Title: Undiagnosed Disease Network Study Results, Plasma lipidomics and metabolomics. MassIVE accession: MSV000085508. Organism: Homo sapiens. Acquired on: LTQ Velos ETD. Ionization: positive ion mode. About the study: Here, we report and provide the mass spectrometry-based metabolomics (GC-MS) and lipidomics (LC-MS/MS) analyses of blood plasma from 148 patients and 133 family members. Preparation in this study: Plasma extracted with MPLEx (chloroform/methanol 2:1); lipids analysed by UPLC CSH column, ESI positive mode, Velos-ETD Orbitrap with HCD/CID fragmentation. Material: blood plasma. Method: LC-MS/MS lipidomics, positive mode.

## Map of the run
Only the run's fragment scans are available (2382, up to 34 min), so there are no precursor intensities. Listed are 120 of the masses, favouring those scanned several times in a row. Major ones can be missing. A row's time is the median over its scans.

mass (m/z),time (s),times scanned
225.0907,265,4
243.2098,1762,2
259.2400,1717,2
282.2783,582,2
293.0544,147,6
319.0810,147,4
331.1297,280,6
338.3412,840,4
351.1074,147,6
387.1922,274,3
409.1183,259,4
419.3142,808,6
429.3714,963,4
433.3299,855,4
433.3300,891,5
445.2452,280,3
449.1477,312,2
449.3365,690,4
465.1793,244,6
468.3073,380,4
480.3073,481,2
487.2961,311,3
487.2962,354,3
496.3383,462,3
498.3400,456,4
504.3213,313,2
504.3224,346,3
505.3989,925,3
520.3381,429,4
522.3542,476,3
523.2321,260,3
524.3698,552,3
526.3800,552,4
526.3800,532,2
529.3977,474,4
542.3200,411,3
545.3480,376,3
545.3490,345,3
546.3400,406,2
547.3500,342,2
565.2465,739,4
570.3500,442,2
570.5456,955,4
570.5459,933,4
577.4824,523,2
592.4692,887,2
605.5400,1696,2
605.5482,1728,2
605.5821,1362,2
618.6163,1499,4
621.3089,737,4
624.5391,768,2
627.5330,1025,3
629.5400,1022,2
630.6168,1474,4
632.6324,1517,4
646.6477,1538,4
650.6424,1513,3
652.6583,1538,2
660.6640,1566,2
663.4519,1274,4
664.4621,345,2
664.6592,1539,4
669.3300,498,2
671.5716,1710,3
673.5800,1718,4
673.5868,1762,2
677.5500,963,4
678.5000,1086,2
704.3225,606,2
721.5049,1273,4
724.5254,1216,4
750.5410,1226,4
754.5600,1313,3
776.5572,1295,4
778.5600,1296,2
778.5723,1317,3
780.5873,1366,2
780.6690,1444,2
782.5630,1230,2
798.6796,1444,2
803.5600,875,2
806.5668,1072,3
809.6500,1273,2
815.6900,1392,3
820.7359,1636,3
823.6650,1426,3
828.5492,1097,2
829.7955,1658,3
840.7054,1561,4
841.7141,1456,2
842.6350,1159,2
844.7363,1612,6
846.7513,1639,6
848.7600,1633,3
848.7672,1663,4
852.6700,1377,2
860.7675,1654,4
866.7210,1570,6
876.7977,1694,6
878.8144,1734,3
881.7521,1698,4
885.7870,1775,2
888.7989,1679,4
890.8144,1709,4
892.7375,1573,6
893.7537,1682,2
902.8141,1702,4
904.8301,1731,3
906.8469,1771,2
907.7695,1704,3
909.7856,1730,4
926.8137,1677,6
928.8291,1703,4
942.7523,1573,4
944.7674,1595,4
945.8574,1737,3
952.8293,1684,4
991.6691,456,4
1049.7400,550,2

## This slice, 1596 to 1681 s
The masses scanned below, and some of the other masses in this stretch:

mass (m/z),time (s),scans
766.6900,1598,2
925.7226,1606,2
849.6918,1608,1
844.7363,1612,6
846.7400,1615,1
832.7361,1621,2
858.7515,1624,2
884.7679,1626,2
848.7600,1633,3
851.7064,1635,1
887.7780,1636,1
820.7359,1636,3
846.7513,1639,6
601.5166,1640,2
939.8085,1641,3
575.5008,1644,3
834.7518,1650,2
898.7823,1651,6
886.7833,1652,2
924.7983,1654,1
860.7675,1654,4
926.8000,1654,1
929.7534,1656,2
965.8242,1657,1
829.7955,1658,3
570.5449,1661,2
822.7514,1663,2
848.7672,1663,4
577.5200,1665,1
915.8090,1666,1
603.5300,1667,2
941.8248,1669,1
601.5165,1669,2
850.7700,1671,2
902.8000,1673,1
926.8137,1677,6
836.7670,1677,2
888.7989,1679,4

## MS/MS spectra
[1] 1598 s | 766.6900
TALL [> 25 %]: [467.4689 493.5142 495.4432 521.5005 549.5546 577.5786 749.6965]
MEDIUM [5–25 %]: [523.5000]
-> Ion formula probably C47H92NO6+.

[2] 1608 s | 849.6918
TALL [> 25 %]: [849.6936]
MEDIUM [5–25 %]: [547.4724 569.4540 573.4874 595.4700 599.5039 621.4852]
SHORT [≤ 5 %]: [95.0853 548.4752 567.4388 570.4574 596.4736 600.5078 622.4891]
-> Ion formula probably C53H94NaO6+.
Peak assignments:
  95.0853 = C7H11+
  547.4724 = C35H63O4+
  573.4874 = C37H65O4+
  599.5039 = C39H67O4+
  621.4852 = C39H66NaO4+
  849.6936 = C53H94NaO6+ precursor

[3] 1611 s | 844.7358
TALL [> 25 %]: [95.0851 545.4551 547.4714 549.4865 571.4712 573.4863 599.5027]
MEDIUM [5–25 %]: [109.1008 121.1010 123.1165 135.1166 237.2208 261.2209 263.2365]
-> Level 3: TG 50:4 | C53H94O6 | [M+NH4]+.
Peak assignments:
  95.0851 = C7H11+
  109.1008 = C8H13+
  121.1010 = C9H13+
  123.1165 = C9H15+
  135.1166 = C10H15+
  237.2208 = C16H29O+
  261.2209 = C18H29O+
  263.2365 = C18H31O+
  545.4551 = C35H61O4+
  547.4714 = C35H63O4+
  549.4865 = C35H65O4+
  571.4712 = C37H63O4+
  573.4863 = C37H65O4+
  599.5027 = C39H67O4+

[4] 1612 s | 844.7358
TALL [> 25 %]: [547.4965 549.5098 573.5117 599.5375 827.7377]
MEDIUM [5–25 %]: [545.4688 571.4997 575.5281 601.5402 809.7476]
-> Ion formula C53H98NO6+; adduct and structure open.
Peak assignments:
  547.4965 = C35H65NO3+•
  573.5117 = C37H67NO3+•
  599.5375 = C40H71O3+
  827.7377 = C53H97NO5+•

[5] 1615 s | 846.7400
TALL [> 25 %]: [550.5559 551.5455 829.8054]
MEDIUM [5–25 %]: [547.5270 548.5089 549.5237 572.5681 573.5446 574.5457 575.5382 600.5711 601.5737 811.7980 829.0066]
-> Ion formula probably C53H98NO6+. The selected precursor is its M+2 isotope peak.

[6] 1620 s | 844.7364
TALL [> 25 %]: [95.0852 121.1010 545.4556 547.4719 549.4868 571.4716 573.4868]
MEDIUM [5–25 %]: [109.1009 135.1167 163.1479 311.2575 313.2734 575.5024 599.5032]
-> Lipid: TG 50:4 (C53H94O6, [M+NH4]+).
Peak assignments:
  95.0852 = C7H11+
  109.1009 = C8H13+
  121.1010 = C9H13+
  135.1167 = C10H15+
  163.1479 = C12H19+
  311.2575 = C19H35O3+
  313.2734 = C19H37O3+
  545.4556 = C35H61O4+
  547.4719 = C35H63O4+
  549.4868 = C35H65O4+
  571.4716 = C37H63O4+
  573.4868 = C37H65O4+
  575.5024 = C37H67O4+
  599.5032 = C39H67O4+

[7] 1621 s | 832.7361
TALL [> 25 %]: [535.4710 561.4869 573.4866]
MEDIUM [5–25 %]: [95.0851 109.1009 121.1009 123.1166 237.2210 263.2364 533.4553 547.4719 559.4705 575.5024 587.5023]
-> Lipid: TG 49:3 (C52H94O6, [M+NH4]+).
Peak assignments:
  95.0851 = C7H11+
  109.1009 = C8H13+
  121.1009 = C9H13+
  123.1166 = C9H15+
  237.2210 = C16H29O+
  263.2364 = C18H31O+
  533.4553 = C34H61O4+
  535.4710 = C34H63O4+
  547.4719 = C35H63O4+
  559.4705 = C36H63O4+
  561.4869 = C36H65O4+
  573.4866 = C37H65O4+
  575.5024 = C37H67O4+
  587.5023 = C38H67O4+

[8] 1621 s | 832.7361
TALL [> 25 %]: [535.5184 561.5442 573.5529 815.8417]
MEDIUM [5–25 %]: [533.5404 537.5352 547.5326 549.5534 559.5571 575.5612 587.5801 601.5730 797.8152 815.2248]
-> Ion formula probably C52H98NO6+. A better scan would help confirm this.

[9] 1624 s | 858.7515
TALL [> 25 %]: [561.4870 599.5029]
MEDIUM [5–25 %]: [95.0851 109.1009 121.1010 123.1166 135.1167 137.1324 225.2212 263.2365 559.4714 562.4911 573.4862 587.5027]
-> [M+NH4]+ of TG 51:4, C54H96O6 (rule-based lipid annotation). Only the total of carbons and double bonds is known.
Peak assignments:
  95.0851 = C7H11+
  109.1009 = C8H13+
  121.1010 = C9H13+
  123.1166 = C9H15+
  135.1167 = C10H15+
  137.1324 = C10H17+
  225.2212 = C15H29O+
  263.2365 = C18H31O+
  559.4714 = C36H63O4+
  561.4870 = C36H65O4+
  573.4862 = C37H65O4+
  587.5027 = C38H67O4+
  599.5029 = C39H67O4+

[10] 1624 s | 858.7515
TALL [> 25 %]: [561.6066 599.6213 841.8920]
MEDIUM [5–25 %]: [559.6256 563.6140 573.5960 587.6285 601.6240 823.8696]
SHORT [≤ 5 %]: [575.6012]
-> Ion formula probably C54H100NO6+.

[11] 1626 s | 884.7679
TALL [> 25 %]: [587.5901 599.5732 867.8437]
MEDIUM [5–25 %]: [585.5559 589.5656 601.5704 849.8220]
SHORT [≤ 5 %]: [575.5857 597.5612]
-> Ion formula probably C56H102NO6+. Some main peaks are unassigned, so the spectrum may be mixed.

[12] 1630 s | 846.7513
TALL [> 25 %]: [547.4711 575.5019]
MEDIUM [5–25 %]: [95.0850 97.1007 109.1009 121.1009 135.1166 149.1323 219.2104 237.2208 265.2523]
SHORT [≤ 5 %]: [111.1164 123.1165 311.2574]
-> Lipid: TG 50:3 (C53H96O6, [M+NH4]+).
Peak assignments:
  95.0850 = C7H11+
  97.1007 = C7H13+
  109.1009 = C8H13+
  121.1009 = C9H13+
  135.1166 = C10H15+
  149.1323 = C11H17+
  219.2104 = C16H27+
  237.2208 = C16H29O+
  265.2523 = C18H33O+
  311.2574 = C19H35O3+
  547.4711 = C35H63O4+
  575.5019 = C37H67O4+

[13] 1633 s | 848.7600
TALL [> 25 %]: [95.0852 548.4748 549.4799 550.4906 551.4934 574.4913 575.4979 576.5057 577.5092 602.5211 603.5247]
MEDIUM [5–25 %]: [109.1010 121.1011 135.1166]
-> Ion formula C53H100NO6+; adduct and structure open. The selected precursor is its M+2 isotope peak.

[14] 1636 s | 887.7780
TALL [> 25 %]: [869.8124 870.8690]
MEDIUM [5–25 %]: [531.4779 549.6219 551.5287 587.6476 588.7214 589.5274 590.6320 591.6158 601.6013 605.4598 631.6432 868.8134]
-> Ion formula probably C55H103N2O6+. Another ion of the same compound would help confirm this.

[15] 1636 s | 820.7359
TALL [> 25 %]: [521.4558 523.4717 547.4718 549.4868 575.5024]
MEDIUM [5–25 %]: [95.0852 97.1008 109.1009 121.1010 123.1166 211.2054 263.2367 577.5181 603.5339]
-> Level 3: TG 48:2 | C51H94O6 | [M+NH4]+.
Peak assignments:
  95.0852 = C7H11+
  97.1008 = C7H13+
  109.1009 = C8H13+
  121.1010 = C9H13+
  123.1166 = C9H15+
  211.2054 = C14H27O+
  263.2367 = C18H31O+
  521.4558 = C33H61O4+
  523.4717 = C33H63O4+
  547.4718 = C35H63O4+
  549.4868 = C35H65O4+
  575.5024 = C37H67O4+
  577.5181 = C37H69O4+
  603.5339 = C39H71O4+

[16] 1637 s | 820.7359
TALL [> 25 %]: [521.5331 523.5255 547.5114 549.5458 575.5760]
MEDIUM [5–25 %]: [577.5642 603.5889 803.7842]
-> Ion formula C51H98NO6+; adduct and structure open. A better scan would help confirm this.

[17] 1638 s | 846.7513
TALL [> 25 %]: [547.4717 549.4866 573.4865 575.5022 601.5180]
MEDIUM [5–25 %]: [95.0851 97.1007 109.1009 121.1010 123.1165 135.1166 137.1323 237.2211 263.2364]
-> Level 3: TG 50:3 | C53H96O6 | [M+NH4]+.
Peak assignments:
  95.0851 = C7H11+
  97.1007 = C7H13+
  109.1009 = C8H13+
  121.1010 = C9H13+
  123.1165 = C9H15+
  135.1166 = C10H15+
  137.1323 = C10H17+
  237.2211 = C16H29O+
  263.2364 = C18H31O+
  547.4717 = C35H63O4+
  549.4866 = C35H65O4+
  573.4865 = C37H65O4+
  575.5022 = C37H67O4+
  601.5180 = C39H69O4+

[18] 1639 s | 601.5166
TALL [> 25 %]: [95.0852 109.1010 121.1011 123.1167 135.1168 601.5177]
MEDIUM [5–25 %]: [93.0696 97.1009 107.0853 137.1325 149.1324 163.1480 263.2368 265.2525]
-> Ion formula probably C39H69O4+.
Peak assignments:
  93.0696 = C7H9+
  95.0852 = C7H11+
  97.1009 = C7H13+
  107.0853 = C8H11+
  109.1010 = C8H13+
  121.1011 = C9H13+
  123.1167 = C9H15+
  135.1168 = C10H15+
  137.1325 = C10H17+
  149.1324 = C11H17+
  163.1480 = C12H19+
  263.2368 = C18H31O+
  265.2525 = C18H33O+
  601.5177 = C39H69O4+ precursor

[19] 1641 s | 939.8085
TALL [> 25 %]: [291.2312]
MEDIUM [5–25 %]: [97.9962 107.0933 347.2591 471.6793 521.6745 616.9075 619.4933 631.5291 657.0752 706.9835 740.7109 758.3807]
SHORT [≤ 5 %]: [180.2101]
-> Ion formula C59H107N2O6+; adduct and structure open. Another ion of the same compound would help confirm this.
Peak assignments:
  291.2312 = C19H31O2+
  619.4933 = C38H67O6+
  631.5291 = C40H71O5+
  740.7109 = C46H94NO5+ (loss of C13H13NO)

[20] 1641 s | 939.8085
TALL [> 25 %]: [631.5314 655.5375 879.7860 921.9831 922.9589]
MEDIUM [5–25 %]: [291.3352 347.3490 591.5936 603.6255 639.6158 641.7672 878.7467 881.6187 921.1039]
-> Ion formula probably C59H107N2O6+. Another ion of the same compound would help confirm this.

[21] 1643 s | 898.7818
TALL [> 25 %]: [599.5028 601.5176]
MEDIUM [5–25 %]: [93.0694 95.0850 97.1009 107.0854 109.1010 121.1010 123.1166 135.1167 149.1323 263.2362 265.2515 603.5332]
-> triacylglycerol; TG 54:5; C57H100O6; [M+NH4]+.
Peak assignments:
  93.0694 = C7H9+
  95.0850 = C7H11+
  97.1009 = C7H13+
  107.0854 = C8H11+
  109.1010 = C8H13+
  121.1010 = C9H13+
  123.1166 = C9H15+
  135.1167 = C10H15+
  149.1323 = C11H17+
  263.2362 = C18H31O+
  265.2515 = C18H33O+
  599.5028 = C39H67O4+
  601.5176 = C39H69O4+
  603.5332 = C39H71O4+

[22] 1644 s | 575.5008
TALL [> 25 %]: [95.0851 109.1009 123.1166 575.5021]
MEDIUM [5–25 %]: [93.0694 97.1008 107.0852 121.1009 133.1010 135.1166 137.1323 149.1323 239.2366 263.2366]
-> Ion formula C37H67O4+; adduct and structure open. Likely class: Glycerolipids.
Peak assignments:
  93.0694 = C7H9+
  95.0851 = C7H11+
  97.1008 = C7H13+
  107.0852 = C8H11+
  109.1009 = C8H13+
  121.1009 = C9H13+
  123.1166 = C9H15+
  133.1010 = C10H13+
  135.1166 = C10H15+
  137.1323 = C10H17+
  149.1323 = C11H17+
  239.2366 = C16H31O+
  263.2366 = C18H31O+
  575.5021 = C37H67O4+ precursor

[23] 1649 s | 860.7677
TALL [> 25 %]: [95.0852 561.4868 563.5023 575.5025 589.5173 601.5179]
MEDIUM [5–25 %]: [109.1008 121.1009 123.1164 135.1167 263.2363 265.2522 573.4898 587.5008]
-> triacylglycerol; TG 51:3; C54H98O6; [M+NH4]+. Only the total of carbons and double bonds is known.
Peak assignments:
  95.0852 = C7H11+
  109.1008 = C8H13+
  121.1009 = C9H13+
  123.1164 = C9H15+
  135.1167 = C10H15+
  263.2363 = C18H31O+
  265.2522 = C18H33O+
  561.4868 = C36H65O4+
  563.5023 = C36H67O4+
  575.5025 = C37H67O4+
  587.5008 = C38H67O4+
  589.5173 = C38H69O4+
  601.5179 = C39H69O4+

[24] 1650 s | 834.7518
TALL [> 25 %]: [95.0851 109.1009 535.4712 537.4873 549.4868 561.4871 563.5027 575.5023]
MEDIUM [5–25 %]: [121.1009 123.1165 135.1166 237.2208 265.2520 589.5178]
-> Lipid: TG 49:2 (C52H96O6, [M+NH4]+). Sum composition; the individual chains are not resolved.
Peak assignments:
  95.0851 = C7H11+
  109.1009 = C8H13+
  121.1009 = C9H13+
  123.1165 = C9H15+
  135.1166 = C10H15+
  237.2208 = C16H29O+
  265.2520 = C18H33O+
  535.4712 = C34H63O4+
  537.4873 = C34H65O4+
  549.4868 = C35H65O4+
  561.4871 = C36H65O4+
  563.5027 = C36H67O4+
  575.5023 = C37H67O4+
  589.5178 = C38H69O4+

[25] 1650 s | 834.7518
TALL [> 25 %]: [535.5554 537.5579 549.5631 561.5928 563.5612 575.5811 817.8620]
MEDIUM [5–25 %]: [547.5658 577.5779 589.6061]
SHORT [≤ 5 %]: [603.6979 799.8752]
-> Ion formula probably C52H100NO6+.

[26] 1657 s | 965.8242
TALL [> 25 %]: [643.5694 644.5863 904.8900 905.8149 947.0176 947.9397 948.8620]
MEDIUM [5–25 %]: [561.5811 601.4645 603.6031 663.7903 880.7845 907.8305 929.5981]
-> Ion formula probably C61H109N2O6+. Another ion of the same compound would help confirm this.

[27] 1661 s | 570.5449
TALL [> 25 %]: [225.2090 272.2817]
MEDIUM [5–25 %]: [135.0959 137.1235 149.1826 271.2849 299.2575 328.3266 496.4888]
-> Ion formula probably C35H72NO4+.

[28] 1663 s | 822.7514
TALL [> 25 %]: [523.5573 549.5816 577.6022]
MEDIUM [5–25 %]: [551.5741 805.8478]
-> Ion formula probably C51H100NO6+. A better scan would help confirm this.

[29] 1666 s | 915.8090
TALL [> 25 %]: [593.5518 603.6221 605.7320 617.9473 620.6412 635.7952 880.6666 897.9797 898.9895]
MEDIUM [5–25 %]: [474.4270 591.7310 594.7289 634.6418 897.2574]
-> Ion formula probably C57H107N2O6+. Another ion of the same compound would help confirm this.

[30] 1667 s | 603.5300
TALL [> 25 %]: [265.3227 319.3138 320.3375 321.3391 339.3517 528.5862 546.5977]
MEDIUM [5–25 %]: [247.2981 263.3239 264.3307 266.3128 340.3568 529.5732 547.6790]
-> Ion formula C39H71O4+; adduct and structure open. A better scan would help confirm this.

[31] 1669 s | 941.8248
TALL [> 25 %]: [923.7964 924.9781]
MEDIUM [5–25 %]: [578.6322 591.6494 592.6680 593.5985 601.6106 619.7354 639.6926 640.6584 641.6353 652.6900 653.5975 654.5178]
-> Ion formula probably C59H109N2O6+. Another ion of the same compound would help confirm this.

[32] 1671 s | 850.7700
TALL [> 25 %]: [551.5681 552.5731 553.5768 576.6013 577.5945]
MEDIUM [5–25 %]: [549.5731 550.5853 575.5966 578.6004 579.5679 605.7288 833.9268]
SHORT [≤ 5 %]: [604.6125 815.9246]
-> Ion formula probably C53H102NO6+. The selected precursor is its M+2 isotope peak.

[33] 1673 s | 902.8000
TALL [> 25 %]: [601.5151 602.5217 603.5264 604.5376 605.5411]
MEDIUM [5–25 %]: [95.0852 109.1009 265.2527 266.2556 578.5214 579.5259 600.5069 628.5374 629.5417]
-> Small ions: 109.1009 C8H13+, 95.0852 C7H11+. No confident formula. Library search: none.

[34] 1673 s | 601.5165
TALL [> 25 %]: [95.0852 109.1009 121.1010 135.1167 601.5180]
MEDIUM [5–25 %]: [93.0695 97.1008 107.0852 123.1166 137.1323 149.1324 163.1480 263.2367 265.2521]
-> Ion formula probably C39H69O4+.
Peak assignments:
  93.0695 = C7H9+
  95.0852 = C7H11+
  97.1008 = C7H13+
  107.0852 = C8H11+
  109.1009 = C8H13+
  121.1010 = C9H13+
  123.1166 = C9H15+
  135.1167 = C10H15+
  137.1323 = C10H17+
  149.1324 = C11H17+
  163.1480 = C12H19+
  263.2367 = C18H31O+
  265.2521 = C18H33O+
  601.5180 = C39H69O4+ precursor

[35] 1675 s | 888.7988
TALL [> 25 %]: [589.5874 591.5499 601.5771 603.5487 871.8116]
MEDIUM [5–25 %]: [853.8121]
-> Ion formula probably C56H106NO6+.

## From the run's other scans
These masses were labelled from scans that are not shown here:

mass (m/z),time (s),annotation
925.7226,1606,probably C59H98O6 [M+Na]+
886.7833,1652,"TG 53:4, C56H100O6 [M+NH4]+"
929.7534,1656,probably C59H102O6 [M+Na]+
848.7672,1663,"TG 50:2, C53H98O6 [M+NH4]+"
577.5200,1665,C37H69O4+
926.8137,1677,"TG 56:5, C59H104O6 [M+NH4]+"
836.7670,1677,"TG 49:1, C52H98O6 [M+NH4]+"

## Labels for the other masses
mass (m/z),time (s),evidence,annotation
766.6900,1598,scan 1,tentatively C47H92NO6+
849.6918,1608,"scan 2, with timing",probably [M+Na]+ of the molecule that gives 844.7363 (TG 50:4)
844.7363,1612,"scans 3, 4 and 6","TG 50:4, C53H94O6 [M+NH4]+"
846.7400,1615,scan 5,perhaps an isotope peak of C53H98NO6+
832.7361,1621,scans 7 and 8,"TG 49:3, C52H94O6 [M+NH4]+"
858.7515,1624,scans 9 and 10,"TG 51:4, C54H96O6 [M+NH4]+"
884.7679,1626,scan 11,tentatively C56H102NO6+ (the spectrum may be mixed)
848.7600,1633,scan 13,perhaps an isotope peak of C53H100NO6+
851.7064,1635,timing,probably [M+Na]+ of the molecule that gives 846.7513 (TG 50:3)
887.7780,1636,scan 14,tentatively C55H103N2O6+
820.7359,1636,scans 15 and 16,"TG 48:2, C51H94O6 [M+NH4]+"
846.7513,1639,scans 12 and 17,"TG 50:3, C53H96O6 [M+NH4]+"
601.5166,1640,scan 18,tentatively C39H69O4+
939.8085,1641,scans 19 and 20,probably C59H107N2O6+
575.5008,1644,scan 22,C37H67O4+
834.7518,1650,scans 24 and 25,"TG 49:2, C52H96O6 [M+NH4]+"
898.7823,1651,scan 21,"TG 54:5, C57H100O6 [M+NH4]+"
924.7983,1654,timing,probably [M+NH4]+ of the molecule that gives 929.7534 (C59H102O6)
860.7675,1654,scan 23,"TG 51:3, C54H98O6 [M+NH4]+"
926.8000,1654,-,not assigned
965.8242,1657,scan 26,tentatively C61H109N2O6+
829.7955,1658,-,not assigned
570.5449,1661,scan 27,tentatively C35H72NO4+
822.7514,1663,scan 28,tentatively C51H100NO6+
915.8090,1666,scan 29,tentatively C57H107N2O6+
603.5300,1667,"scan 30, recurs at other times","probably C39H71O4+ (perhaps background, or a peak's tail)"
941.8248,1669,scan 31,tentatively C59H109N2O6+
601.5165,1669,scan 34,tentatively C39H69O4+
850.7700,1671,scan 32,perhaps an isotope peak of C53H102NO6+
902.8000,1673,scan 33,not assigned
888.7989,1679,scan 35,tentatively C56H106NO6+

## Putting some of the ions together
- At 1612 s, 2 masses probably come from one molecule, TG 50:4 (C53H94O6): 844.7363 [M+NH4]+ and 849.6918 [M+Na]+.
- At 1639 s, 2 masses probably come from one molecule, TG 50:3 (C53H96O6): 846.7513 [M+NH4]+ and 851.7064 [M+Na]+.
- At 1656 s, 2 masses probably come from one molecule, C59H102O6: 929.7534 [M+Na]+ and 924.7983 [M+NH4]+.